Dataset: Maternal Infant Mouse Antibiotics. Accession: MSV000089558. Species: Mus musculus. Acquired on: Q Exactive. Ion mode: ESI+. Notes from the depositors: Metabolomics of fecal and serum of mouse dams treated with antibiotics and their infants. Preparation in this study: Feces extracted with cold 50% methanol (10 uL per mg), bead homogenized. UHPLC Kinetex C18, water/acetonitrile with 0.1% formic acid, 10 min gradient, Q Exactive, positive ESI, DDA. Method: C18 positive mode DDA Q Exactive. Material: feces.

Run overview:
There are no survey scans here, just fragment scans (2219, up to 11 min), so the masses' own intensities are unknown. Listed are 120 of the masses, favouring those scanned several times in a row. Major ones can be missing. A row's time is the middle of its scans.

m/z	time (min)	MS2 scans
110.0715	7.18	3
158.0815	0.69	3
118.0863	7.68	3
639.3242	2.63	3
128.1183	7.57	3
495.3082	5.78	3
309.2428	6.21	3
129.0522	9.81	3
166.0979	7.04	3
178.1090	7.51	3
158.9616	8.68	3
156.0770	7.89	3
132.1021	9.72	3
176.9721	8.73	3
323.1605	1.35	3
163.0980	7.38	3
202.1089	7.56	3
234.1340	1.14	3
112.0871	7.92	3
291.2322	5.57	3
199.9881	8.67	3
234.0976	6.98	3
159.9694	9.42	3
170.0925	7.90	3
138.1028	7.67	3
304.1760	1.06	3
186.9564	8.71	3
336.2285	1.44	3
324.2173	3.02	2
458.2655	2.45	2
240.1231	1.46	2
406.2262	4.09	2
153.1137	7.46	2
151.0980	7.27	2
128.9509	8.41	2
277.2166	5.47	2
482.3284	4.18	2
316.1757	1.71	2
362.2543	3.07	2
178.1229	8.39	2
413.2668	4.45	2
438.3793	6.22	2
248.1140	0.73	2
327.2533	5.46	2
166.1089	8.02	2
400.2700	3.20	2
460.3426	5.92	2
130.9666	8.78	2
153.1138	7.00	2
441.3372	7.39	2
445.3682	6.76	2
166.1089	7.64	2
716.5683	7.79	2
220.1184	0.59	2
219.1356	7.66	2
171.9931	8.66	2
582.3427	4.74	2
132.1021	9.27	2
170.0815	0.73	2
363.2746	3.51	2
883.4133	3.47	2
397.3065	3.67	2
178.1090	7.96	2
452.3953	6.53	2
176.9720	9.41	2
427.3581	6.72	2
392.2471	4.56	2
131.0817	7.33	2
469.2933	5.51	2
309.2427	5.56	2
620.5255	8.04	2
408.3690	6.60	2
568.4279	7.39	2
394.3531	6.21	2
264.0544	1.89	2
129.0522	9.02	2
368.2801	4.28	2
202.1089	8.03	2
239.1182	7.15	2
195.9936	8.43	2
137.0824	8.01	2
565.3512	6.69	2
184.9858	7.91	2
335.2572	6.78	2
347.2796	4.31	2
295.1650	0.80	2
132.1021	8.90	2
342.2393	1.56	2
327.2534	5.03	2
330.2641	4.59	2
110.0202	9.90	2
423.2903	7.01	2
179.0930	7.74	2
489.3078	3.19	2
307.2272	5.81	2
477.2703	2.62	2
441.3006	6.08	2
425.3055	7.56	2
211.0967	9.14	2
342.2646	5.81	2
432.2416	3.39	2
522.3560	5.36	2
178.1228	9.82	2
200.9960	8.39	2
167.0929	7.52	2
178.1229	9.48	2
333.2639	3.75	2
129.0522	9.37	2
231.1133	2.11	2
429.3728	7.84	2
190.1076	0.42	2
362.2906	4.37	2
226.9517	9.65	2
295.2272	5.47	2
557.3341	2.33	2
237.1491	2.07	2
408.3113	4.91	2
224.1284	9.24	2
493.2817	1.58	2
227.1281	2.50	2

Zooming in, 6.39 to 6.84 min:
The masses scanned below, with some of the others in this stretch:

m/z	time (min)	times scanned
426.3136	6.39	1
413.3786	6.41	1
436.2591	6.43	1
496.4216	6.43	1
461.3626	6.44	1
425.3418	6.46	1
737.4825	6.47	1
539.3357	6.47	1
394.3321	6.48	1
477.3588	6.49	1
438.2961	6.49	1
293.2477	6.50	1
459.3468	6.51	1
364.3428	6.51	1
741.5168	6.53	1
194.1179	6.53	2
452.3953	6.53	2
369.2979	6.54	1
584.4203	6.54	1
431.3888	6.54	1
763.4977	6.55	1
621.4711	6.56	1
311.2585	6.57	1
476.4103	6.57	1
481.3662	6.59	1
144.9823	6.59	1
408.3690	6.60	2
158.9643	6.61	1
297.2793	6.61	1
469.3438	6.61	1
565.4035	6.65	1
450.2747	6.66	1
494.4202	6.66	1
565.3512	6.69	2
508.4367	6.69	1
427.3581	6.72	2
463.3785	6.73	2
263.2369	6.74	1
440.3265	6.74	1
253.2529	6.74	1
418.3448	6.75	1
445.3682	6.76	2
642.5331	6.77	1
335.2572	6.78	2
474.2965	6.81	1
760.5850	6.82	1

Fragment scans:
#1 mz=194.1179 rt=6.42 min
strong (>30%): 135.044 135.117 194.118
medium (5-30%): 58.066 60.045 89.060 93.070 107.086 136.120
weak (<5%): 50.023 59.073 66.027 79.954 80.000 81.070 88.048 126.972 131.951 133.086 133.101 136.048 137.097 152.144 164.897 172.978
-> Precursor loses C3H9N to 135.044. Best ion formula, uncertain: C11H16NO2+.

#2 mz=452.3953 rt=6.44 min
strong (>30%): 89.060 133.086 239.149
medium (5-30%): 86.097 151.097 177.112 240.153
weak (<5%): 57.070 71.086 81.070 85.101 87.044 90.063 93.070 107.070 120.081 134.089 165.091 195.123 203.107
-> [M+NH4]+ of C24H50O6; probably CCCCCCCCCCCCCCOCCOCCOCCOCCOCCO or a near isomer. Likely class: Organooxygen compounds.

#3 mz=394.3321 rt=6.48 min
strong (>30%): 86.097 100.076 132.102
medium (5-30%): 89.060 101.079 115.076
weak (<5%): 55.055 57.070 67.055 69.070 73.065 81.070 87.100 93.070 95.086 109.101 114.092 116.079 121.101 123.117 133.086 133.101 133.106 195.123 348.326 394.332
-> Likely the lipid FA 18:2 amide of leucine (C24H43NO3, [M+H]+).

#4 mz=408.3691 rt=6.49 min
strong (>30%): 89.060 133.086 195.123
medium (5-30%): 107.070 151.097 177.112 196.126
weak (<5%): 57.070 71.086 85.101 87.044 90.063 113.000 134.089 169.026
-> [M+NH4]+ of C22H46O5; a weak lead is 2-[2-[2-(2-tetradecoxyethoxy)ethoxy]ethoxy]ethanol, CCCCCCCCCCCCCCOCCOCCOCCOCCO or something close to it.

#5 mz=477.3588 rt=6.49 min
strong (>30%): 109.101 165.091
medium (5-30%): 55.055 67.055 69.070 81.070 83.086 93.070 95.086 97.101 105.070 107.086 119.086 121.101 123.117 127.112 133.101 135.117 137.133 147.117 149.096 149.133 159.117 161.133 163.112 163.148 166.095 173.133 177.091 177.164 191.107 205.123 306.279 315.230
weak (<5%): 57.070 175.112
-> Assigned product ions: 165.091 C10H13O2+, 135.117 C10H15+, 109.101 C8H13+, 107.086 C8H11+, 95.086 C7H11+, 81.070 C6H9+. C29H49O5+; most likely C29H48O5 as [M+H]+. No structure assigned.
Structure candidates for C29H48O5 [M+H]+, most likely first: CC1=C(C)C(=O)C(CCC(C)(O)CCCC(C)CCCC(C)CCCC(C)C(=O)O)=C(C)C1=O, p=20%; other, p=80%

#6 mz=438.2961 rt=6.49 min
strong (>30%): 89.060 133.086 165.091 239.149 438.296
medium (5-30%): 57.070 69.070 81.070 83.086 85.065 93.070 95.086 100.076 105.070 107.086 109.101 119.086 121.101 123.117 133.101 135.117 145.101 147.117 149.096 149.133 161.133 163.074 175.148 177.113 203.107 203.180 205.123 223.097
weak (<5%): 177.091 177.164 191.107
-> Comes out with scan 3, and together they fit one molecule, C24H43NO3, as [M+H]+ there and [M+2Na-H]+ here. Without that clue: Low-mass fragments fit 165.091 C10H13O2+, 133.086 C6H13O3+, 95.086 C7H11+, 89.060 C4H9O2+, 81.070 C6H9+. Often a marker: 133.086 (polyethylene glycol unit), 89.060 (polyethylene glycol unit); isomers are possible. No confident formula. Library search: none.

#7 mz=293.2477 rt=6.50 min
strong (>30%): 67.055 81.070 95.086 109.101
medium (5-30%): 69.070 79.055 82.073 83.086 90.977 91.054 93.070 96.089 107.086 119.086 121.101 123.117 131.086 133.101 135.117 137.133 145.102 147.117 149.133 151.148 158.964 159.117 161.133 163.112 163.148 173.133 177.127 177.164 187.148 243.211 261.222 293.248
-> Precursor loses CH4O to 261.222. Tentatively the lipid FA 18:3 methyl ester (C19H32O2, [M+H]+).

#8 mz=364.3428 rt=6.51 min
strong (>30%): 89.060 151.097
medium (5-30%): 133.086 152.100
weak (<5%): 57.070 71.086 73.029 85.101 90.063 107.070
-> [M+NH4]+ of C20H42O4; a weak lead is 2-[2-(2-tetradecoxyethoxy)ethoxy]ethanol, CCCCCCCCCCCCCCOCCOCCOCCO or something close to it.

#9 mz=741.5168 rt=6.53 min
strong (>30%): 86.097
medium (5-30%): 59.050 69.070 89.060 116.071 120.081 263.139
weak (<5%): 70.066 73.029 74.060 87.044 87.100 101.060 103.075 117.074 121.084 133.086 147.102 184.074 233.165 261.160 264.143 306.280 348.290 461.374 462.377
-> Assigned ions: 120.081 C8H10N+, 116.071 C5H10NO2+, 86.097 C5H12N+. C42H69N4O7+; most likely C42H68N4O7 as [M+H]+. No structure assigned.

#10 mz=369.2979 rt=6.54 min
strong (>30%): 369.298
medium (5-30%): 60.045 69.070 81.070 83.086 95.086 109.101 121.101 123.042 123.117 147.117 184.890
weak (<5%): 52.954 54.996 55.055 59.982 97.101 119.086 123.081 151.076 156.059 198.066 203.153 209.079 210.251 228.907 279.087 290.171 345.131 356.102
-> Elutes with scan 8, and the two masses fit one molecule, C20H42O4, as [M+NH4]+ there and [M+Na]+ here. That would make the ion C20H42NaO4+.

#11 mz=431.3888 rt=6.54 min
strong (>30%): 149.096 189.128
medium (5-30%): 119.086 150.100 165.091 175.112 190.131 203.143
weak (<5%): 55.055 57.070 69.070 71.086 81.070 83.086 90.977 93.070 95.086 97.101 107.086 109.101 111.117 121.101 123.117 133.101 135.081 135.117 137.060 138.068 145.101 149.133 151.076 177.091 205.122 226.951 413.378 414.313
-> Fragments: 189.128 C13H17O+, 149.096 C10H13O+. The ion is C29H51O2+.

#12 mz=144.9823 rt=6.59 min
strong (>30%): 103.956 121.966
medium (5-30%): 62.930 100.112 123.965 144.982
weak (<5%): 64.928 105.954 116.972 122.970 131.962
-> Reads as inorganic or metal-containing ion.

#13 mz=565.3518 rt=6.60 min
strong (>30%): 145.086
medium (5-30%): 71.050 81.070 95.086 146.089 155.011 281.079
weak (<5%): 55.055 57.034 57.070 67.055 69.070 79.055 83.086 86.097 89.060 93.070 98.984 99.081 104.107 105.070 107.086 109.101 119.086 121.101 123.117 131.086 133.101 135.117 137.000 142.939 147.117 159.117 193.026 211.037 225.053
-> Best ion formula, uncertain: C28H54O9P+.

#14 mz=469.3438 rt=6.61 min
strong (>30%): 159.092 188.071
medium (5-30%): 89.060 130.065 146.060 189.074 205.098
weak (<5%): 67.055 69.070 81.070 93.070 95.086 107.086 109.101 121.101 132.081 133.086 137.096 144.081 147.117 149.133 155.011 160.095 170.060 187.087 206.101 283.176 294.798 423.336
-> Fragments: 205.098 C11H13N2O2+, 188.071 C11H10NO2+, 159.092 C10H11N2+, 146.060 C9H8NO+, 130.065 C9H8N+, 95.086 C7H11+. The ion is C29H45N2O3+.

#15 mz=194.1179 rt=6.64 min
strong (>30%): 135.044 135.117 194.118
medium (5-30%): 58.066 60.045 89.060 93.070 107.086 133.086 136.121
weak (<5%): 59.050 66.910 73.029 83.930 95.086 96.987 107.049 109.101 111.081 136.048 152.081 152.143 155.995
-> Precursor loses C3H9N to 135.044. Fragment formulas: 135.117 C10H15+, 135.044 C8H7O2+, 107.086 C8H11+, 93.070 C7H9+, 60.045 C2H6NO+, 58.066 C3H8N+. Best ion formula, uncertain: C11H16NO2+.

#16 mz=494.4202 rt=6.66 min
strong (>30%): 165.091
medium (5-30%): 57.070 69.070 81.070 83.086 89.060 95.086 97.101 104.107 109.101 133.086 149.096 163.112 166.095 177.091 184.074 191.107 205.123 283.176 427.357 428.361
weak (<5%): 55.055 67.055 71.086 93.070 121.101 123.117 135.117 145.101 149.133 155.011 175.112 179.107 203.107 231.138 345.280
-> C30H56NO4+; most likely C30H52O4 as [M+NH4]+. No structure assigned.

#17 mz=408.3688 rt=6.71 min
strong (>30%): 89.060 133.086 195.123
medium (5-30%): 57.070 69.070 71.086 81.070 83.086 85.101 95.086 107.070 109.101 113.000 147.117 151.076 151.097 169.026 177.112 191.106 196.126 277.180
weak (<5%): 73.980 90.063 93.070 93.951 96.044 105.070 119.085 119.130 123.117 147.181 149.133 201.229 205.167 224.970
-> Assigned product ions: 195.123 C8H19O5+, 81.070 C6H9+, 69.070 C5H9+. C22H50NO5+; most likely C22H46O5 as [M+NH4]+. No structure assigned.
Structure candidates for C22H46O5 [M+NH4]+, most likely first: 2-[2-[2-(2-tetradecoxyethoxy)ethoxy]ethoxy]ethanol, CCCCCCCCCCCCCCOCCOCCOCCOCCO, p=29%; CCCCCCCCCCCCC(C)OCCOCCOCCOCCO (in silico), p=3%; other, p=68%

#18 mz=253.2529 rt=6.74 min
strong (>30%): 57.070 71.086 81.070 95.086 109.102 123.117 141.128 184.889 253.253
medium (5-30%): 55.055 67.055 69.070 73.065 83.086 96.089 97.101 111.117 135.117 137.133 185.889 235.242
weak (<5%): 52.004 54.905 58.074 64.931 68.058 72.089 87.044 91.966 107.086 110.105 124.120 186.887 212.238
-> Precursor loses H2O to 235.242. Assigned ions: 81.070 C6H9+, 71.086 C5H11+, 57.070 C4H9+. The ion is C17H33O+.

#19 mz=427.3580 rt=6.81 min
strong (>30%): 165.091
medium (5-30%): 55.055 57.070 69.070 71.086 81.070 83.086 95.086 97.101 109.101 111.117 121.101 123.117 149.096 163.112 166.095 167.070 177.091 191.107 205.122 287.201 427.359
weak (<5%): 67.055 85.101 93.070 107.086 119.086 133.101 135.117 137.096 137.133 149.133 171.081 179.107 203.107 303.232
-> C29H47O2+; most likely C29H46O2 as [M+H]+. No structure assigned.
Structure candidates for C29H46O2 [M+H]+, most likely first: CC(C)=CCCC(C)=CCCC(C)CCCC1(C)CCc2c(C)c(O)c(C)c(C)c2O1, p=49%; other, p=51%

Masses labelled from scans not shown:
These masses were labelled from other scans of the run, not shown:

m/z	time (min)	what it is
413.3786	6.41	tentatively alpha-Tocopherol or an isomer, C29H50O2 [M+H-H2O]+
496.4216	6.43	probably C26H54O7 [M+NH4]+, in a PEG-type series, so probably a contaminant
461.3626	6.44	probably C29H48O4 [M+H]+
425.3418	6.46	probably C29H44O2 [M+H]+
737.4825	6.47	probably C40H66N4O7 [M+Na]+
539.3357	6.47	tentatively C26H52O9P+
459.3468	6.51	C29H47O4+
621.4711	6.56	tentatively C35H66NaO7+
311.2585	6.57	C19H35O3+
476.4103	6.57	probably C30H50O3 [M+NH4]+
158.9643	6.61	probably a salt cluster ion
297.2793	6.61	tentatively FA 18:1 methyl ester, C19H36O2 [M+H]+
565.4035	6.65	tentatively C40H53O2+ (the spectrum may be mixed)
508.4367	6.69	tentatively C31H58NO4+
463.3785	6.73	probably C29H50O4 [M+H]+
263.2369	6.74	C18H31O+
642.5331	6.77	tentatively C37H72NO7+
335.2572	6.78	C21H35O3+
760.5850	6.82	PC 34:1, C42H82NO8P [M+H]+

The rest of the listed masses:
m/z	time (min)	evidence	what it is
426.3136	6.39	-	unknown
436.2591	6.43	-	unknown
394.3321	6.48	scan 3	likely FA 18:2 amide of leucine, C24H43NO3 [M+H]+
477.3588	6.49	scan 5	probably C29H48O5 [M+H]+
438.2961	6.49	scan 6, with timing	probably [M+2Na-H]+ of the molecule that gives 394.3321 (likely FA 18:2 amide of leucine)
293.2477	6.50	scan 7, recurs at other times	tentatively FA 18:3 methyl ester, C19H32O2 [M+H]+ (perhaps background, or a peak's tail)
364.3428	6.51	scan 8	tentatively 2-[2-(2-tetradecoxyethoxy)ethoxy]ethanol or an isomer, C20H42O4 [M+NH4]+, usually a lab contaminant
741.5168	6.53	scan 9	probably C42H68N4O7 [M+H]+
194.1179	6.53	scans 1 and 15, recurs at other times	tentatively C11H16NO2+ (perhaps background, or a peak's tail)
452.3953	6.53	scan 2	likely CCCCCCCCCCCCCCOCCOCCOCCOCCOCCO or an isomer, C24H50O6 [M+NH4]+, usually a lab contaminant
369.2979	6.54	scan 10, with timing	probably [M+Na]+ of the molecule that gives 364.3428 (tentatively 2-[2-(2-tetradecoxyethoxy)ethoxy]ethanol or an isomer), usually a lab contaminant
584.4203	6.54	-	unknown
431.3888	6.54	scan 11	C29H51O2+
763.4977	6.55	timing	probably [M+Na]+ of the molecule that gives 741.5168 (C42H68N4O7)
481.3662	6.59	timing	probably [M+Na]+ of the molecule that gives 476.4103 (C30H50O3)
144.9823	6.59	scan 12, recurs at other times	probably an inorganic or metal-containing ion (perhaps background, or a peak's tail)
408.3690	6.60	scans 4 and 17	tentatively 2-[2-[2-(2-tetradecoxyethoxy)ethoxy]ethoxy]ethanol or an isomer, C22H46O5 [M+NH4]+, usually a lab contaminant
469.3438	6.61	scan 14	C29H45N2O3+
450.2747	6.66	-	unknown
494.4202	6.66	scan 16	probably C30H52O4 [M+NH4]+
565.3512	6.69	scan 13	tentatively C28H54O9P+
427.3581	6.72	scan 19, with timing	probably [M+H-2H2O]+ of the molecule that gives 463.3785 (C29H50O4)
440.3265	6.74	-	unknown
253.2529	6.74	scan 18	C17H33O+
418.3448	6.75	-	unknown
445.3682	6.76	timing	probably [M+H-H2O]+ of the molecule that gives 463.3785 (C29H50O4)
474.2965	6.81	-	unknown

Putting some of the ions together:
- At 6.48 min, 2 masses probably come from one molecule, likely FA 18:2 amide of leucine (C24H43NO3): 394.3321 [M+H]+ and 438.2961 [M+2Na-H]+.
- At 6.51 min, 2 masses probably come from one molecule, tentatively 2-[2-(2-tetradecoxyethoxy)ethoxy]ethanol or an isomer (C20H42O4), usually a lab contaminant: 364.3428 [M+NH4]+ and 369.2979 [M+Na]+.
- At 6.53 min, 2 masses probably come from one molecule, C42H68N4O7: 741.5168 [M+H]+ and 763.4977 [M+Na]+.
- At 6.57 min, 2 masses probably come from one molecule, C30H50O3: 476.4103 [M+NH4]+ and 481.3662 [M+Na]+.
- At 6.73 min, 3 masses probably come from one molecule, C29H50O4: 463.3785 [M+H]+, 445.3682 [M+H-H2O]+ and 427.3581 [M+H-2H2O]+.